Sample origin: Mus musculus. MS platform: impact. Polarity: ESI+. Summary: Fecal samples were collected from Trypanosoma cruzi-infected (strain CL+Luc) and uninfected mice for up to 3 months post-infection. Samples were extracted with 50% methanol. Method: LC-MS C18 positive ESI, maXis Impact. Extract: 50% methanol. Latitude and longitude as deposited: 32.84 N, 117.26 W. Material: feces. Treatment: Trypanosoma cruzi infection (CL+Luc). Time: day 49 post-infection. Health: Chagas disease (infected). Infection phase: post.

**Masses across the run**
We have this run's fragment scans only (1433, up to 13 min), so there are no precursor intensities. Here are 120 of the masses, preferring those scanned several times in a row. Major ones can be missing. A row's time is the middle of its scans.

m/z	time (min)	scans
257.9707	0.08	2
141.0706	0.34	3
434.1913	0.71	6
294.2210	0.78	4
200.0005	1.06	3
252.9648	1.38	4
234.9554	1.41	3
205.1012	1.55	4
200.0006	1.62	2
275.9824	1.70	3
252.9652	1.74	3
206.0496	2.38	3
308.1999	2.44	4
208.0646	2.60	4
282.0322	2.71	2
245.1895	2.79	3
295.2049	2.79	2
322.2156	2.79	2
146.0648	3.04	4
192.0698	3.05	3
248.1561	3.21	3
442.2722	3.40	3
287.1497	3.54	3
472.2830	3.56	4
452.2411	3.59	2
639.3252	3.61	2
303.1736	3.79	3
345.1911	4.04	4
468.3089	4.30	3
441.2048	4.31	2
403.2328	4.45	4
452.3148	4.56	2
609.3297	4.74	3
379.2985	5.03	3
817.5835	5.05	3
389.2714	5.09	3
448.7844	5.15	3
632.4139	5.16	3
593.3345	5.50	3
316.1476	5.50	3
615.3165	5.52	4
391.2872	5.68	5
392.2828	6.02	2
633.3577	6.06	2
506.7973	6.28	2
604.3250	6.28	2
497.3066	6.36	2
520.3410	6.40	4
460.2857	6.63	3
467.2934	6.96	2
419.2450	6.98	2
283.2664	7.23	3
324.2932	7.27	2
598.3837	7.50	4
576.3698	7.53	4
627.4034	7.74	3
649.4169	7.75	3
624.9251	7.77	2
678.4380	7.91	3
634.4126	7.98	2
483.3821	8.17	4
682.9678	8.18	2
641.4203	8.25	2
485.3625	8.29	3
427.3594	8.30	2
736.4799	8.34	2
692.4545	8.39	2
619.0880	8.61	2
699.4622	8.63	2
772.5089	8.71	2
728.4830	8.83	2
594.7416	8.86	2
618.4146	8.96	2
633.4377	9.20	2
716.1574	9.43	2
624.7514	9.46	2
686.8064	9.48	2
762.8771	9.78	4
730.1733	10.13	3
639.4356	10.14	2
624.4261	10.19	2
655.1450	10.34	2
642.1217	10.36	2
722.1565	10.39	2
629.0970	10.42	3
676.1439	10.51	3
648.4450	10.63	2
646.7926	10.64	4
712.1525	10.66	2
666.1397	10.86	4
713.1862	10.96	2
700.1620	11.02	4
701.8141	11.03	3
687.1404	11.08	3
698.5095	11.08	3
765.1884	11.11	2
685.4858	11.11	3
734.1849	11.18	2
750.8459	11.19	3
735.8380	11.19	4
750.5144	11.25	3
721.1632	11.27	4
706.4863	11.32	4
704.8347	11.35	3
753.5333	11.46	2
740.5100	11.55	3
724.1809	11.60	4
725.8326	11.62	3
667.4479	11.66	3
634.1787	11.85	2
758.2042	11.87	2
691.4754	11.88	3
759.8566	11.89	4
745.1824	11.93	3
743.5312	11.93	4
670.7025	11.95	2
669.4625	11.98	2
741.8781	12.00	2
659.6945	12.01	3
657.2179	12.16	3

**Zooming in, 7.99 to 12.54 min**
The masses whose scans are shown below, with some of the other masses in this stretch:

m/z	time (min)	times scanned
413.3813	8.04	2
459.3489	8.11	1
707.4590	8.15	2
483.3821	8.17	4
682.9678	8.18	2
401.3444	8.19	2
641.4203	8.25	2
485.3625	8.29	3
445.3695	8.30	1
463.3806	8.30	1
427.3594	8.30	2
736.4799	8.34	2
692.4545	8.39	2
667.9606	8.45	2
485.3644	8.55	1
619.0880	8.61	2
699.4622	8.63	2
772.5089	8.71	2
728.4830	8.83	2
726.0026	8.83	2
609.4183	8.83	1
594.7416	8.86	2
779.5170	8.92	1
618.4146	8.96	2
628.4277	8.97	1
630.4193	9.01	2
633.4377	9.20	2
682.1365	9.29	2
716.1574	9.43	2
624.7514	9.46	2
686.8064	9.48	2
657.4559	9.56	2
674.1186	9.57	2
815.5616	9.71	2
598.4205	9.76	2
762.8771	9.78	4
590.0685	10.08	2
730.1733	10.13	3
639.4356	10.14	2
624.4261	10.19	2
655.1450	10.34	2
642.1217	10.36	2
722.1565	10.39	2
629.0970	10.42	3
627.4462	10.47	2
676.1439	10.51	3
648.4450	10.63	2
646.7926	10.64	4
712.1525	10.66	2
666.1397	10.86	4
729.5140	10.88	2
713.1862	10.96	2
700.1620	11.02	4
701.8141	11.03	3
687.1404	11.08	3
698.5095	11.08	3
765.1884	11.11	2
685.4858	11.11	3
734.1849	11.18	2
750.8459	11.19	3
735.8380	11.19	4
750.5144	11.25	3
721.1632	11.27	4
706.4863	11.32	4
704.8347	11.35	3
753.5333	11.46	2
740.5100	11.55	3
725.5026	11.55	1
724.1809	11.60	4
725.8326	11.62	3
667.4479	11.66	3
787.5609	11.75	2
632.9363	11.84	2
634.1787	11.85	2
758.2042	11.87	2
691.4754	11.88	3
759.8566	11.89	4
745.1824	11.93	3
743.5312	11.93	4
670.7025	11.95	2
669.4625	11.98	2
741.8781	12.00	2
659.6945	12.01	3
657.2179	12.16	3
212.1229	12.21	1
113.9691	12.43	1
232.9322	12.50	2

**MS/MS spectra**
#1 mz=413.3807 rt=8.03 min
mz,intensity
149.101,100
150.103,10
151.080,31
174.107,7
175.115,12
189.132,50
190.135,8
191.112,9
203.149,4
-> Ion formula C29H49O+; adduct and structure open. A better scan would help confirm this. Some main peaks are unassigned, so the spectrum may be mixed.

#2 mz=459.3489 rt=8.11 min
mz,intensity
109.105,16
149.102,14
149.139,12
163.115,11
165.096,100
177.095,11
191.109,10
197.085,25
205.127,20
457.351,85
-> Ion formula C29H47O4+; adduct and structure open. A better scan would help confirm this. Some main peaks are unassigned, so the spectrum may be mixed.

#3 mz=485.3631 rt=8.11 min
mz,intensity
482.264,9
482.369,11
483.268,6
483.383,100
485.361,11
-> Ion formula C29H50NaO4+; adduct and structure open. This ion alone may not settle the call. Some main peaks are unassigned, so the spectrum may be mixed.

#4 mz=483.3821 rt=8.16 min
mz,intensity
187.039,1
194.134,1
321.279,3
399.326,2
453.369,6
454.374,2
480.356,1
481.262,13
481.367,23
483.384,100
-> Tentative composition C30H52NaO3+. A better scan would help confirm this.

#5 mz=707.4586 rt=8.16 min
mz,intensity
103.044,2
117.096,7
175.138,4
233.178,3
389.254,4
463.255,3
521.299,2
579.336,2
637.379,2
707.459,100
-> Tentative composition C34H68NaO13+. A better scan would help confirm this.

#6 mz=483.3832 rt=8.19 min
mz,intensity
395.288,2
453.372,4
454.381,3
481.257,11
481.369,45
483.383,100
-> Tentative composition C30H52NaO3+. A better scan would help confirm this.

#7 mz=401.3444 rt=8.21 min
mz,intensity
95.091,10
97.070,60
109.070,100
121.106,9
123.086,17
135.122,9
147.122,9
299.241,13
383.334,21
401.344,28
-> C27H45O2+; most likely C27H44O2 as [M+H]+. No structure assigned. Some main peaks are unassigned, so the spectrum may be mixed.

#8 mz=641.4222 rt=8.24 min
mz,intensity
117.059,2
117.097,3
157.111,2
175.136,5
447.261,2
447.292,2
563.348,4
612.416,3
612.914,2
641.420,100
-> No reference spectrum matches. No formula scored well.

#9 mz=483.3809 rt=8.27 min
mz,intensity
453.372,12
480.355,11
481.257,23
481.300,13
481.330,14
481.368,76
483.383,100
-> Tentative composition C30H52NaO3+. A better scan would help confirm this.

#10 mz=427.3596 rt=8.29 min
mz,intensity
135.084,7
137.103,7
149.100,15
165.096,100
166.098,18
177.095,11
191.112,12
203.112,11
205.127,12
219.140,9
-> Ion formula C29H47O2+; adduct and structure open. A better scan would help confirm this. Some main peaks are unassigned, so the spectrum may be mixed.

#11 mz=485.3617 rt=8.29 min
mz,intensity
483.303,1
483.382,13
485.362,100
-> Ion formula C29H50NaO4+; adduct and structure open. This ion alone may not settle the call.

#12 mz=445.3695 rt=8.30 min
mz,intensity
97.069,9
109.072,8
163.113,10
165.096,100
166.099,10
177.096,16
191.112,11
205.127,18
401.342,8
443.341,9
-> Ion formula C29H49O3+; adduct and structure open. A better scan would help confirm this. Some main peaks are unassigned, so the spectrum may be mixed.

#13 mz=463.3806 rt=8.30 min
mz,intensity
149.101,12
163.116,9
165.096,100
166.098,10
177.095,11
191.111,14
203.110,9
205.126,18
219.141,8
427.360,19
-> Ion formula C29H51O4+; adduct and structure open. This ion alone may not settle the call. Some main peaks are unassigned, so the spectrum may be mixed.

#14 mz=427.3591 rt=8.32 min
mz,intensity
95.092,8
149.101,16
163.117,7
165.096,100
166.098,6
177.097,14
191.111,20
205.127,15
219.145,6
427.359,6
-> Ion formula C29H47O2+; adduct and structure open. A better scan would help confirm this. Some main peaks are unassigned, so the spectrum may be mixed.

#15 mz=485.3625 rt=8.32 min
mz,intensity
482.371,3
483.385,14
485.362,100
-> Ion formula C29H50NaO4+; adduct and structure open. This ion alone may not settle the call.

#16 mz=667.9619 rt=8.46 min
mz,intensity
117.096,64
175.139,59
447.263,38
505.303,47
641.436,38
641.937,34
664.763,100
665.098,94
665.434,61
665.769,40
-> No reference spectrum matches. No formula scored well.

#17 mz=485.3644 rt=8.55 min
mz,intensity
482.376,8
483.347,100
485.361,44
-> Tentative composition C29H50NaO4+. This ion alone may not settle the call.

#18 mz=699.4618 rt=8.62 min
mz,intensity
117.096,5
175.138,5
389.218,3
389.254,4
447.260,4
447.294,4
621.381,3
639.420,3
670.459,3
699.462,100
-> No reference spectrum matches. No formula scored well.

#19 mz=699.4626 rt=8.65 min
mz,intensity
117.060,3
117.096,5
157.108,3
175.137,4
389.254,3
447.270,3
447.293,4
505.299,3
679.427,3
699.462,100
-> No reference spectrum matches. No formula scored well.

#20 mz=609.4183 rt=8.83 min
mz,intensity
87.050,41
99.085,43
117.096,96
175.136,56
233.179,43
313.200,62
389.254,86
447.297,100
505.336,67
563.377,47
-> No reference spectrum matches. No formula scored well. Mass differences fit C2H6O to 563.377.

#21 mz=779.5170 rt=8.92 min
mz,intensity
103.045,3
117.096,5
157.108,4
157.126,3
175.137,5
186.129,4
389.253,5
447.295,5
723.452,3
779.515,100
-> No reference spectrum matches. No formula scored well. Mass differences fit C4H8 to 723.452.

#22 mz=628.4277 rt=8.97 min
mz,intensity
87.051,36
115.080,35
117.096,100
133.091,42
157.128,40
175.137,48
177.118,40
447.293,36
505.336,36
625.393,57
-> Likely siloxane background ion. A better scan would help confirm this. Estimated probability 0.93.

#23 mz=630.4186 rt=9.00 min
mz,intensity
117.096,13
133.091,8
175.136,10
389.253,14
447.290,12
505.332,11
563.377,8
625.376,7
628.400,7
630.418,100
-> Likely siloxane background ion. A better scan would help confirm this. Estimated probability 0.93.

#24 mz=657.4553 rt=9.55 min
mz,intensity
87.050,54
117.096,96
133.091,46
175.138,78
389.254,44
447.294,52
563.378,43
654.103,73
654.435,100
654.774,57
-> Tentative composition C34H66NaO10+. This spectrum alone may not be enough to confirm it. Some main peaks are unassigned, so the spectrum may be mixed.

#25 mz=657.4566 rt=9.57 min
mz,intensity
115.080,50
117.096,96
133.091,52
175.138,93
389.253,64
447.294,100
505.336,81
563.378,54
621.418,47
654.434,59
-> Tentative composition C34H66NaO10+. This spectrum alone may not be enough to confirm it. Some main peaks are unassigned, so the spectrum may be mixed.

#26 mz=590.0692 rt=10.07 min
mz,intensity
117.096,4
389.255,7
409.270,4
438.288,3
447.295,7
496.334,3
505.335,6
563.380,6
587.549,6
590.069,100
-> Likely inorganic or metal-containing ion. A better scan would help confirm this. Estimated probability 0.78.

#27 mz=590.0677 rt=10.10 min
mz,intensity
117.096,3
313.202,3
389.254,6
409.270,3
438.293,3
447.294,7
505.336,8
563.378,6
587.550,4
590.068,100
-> Likely inorganic or metal-containing ion. A better scan would help confirm this. Estimated probability 0.78.

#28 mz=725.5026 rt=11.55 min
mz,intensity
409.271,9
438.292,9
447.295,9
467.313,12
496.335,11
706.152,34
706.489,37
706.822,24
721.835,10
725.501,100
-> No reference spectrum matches. No formula scored well.

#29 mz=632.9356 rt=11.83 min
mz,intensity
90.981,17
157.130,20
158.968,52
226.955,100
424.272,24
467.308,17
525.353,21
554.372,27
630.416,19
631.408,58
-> Likely inorganic or metal-containing ion. A better scan would help confirm this. Estimated probability 0.69.

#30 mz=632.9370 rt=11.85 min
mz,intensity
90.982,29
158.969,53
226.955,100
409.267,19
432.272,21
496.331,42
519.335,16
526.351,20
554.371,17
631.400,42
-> Likely inorganic or metal-containing ion. A better scan would help confirm this. Estimated probability 0.77.

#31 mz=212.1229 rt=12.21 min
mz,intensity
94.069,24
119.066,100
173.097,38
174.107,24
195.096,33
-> Tentative composition C10H18N3S+. A better scan would help confirm this.

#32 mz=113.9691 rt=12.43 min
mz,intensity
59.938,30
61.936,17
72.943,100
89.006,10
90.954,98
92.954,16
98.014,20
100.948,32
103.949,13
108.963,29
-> Likely inorganic or metal-containing ion. Estimated probability 0.80.

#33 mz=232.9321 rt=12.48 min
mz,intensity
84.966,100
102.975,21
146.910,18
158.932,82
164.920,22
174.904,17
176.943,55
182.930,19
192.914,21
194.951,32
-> Likely inorganic or metal-containing ion. Estimated probability 0.80.

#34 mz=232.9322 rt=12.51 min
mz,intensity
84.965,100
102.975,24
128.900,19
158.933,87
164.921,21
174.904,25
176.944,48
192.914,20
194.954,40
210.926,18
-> Likely inorganic or metal-containing ion. Estimated probability 0.80.

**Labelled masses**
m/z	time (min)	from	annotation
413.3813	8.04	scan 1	probably C29H49O+ (the spectrum may be mixed)
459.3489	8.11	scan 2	probably C29H47O4+ (the spectrum may be mixed)
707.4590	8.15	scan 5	tentatively C34H68NaO13+, in a PEG-type series, so probably a contaminant
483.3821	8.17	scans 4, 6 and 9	tentatively C30H52NaO3+
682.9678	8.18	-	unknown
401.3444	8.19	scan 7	probably C27H44O2 [M+H]+ (the spectrum may be mixed)
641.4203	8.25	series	likely an ethoxylated polymer, one of a series 44.026 Da apart in neutral mass
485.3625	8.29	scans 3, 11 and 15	probably C29H50NaO4+ (the spectrum may be mixed)
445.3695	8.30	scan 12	probably C29H49O3+ (the spectrum may be mixed)
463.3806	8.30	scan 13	probably C29H51O4+ (the spectrum may be mixed)
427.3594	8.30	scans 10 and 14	probably C29H47O2+ (the spectrum may be mixed)
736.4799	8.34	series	likely an ethoxylated polymer, one of a series 44.026 Da apart in neutral mass
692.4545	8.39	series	likely an ethoxylated polymer, one of a series 44.026 Da apart in neutral mass
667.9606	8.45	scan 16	unknown
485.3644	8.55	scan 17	tentatively C29H50NaO4+
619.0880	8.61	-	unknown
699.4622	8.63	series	likely an ethoxylated polymer, one of a series 44.026 Da apart in neutral mass
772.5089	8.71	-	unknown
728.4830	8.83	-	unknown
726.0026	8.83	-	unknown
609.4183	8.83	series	likely an ethoxylated polymer, one of a series 44.026 Da apart in neutral mass
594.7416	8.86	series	likely an ethoxylated polymer, one of a series 44.026 Da apart in neutral mass
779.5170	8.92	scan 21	unknown
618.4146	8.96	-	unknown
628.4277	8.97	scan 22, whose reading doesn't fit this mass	unknown
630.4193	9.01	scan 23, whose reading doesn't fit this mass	unknown
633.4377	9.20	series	likely an ethoxylated polymer, one of a series 44.026 Da apart in neutral mass
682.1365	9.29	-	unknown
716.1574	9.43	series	likely an ethoxylated polymer, one of a series 44.026 Da apart in neutral mass
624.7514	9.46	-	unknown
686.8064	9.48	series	likely an ethoxylated polymer, one of a series 44.026 Da apart in neutral mass
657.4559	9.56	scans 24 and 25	tentatively C34H66NaO10+ (the spectrum may be mixed), in a PEG-type series, so probably a contaminant
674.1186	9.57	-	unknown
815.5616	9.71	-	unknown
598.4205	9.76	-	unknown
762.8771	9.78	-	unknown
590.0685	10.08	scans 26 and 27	probably an inorganic or metal-containing ion
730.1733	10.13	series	likely an ethoxylated polymer, one of a series 44.026 Da apart in neutral mass
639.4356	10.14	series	likely an ethoxylated polymer, one of a series 44.026 Da apart in neutral mass
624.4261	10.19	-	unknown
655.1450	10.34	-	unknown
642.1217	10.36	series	likely an ethoxylated polymer, one of a series 44.026 Da apart in neutral mass
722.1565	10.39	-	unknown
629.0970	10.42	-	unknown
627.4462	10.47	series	likely an ethoxylated polymer, one of a series 44.026 Da apart in neutral mass
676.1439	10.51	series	likely an ethoxylated polymer, one of a series 44.026 Da apart in neutral mass
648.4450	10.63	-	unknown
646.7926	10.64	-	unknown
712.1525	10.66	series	likely an ethoxylated polymer, one of a series 44.026 Da apart in neutral mass
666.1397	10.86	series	likely an ethoxylated polymer, one of a series 44.026 Da apart in neutral mass
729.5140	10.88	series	likely an ethoxylated polymer, one of a series 44.026 Da apart in neutral mass
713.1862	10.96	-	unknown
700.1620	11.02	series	likely an ethoxylated polymer, one of a series 44.026 Da apart in neutral mass
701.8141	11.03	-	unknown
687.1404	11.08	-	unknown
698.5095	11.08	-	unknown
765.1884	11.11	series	likely an ethoxylated polymer, one of a series 44.026 Da apart in neutral mass
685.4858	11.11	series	likely an ethoxylated polymer, one of a series 44.026 Da apart in neutral mass
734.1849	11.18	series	likely an ethoxylated polymer, one of a series 44.026 Da apart in neutral mass
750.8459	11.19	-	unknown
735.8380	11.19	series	likely an ethoxylated polymer, one of a series 44.026 Da apart in neutral mass
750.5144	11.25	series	likely an ethoxylated polymer, one of a series 44.026 Da apart in neutral mass
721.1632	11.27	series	likely an ethoxylated polymer, one of a series 44.026 Da apart in neutral mass
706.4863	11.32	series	likely an ethoxylated polymer, one of a series 44.026 Da apart in neutral mass
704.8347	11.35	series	likely an ethoxylated polymer, one of a series 44.026 Da apart in neutral mass
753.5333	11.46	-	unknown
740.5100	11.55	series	likely an ethoxylated polymer, one of a series 44.026 Da apart in neutral mass
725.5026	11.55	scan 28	unknown
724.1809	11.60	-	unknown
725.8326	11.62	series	likely an ethoxylated polymer, one of a series 44.026 Da apart in neutral mass
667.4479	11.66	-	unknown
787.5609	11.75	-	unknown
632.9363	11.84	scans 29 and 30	probably an inorganic or metal-containing ion
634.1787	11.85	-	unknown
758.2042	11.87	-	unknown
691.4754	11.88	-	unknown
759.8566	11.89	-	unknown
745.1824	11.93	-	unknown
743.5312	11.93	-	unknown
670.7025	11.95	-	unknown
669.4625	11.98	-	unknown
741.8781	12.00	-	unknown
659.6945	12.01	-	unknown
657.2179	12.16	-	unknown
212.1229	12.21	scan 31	tentatively C10H18N3S+
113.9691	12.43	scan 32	probably an inorganic or metal-containing ion
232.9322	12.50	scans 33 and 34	probably an inorganic or metal-containing ion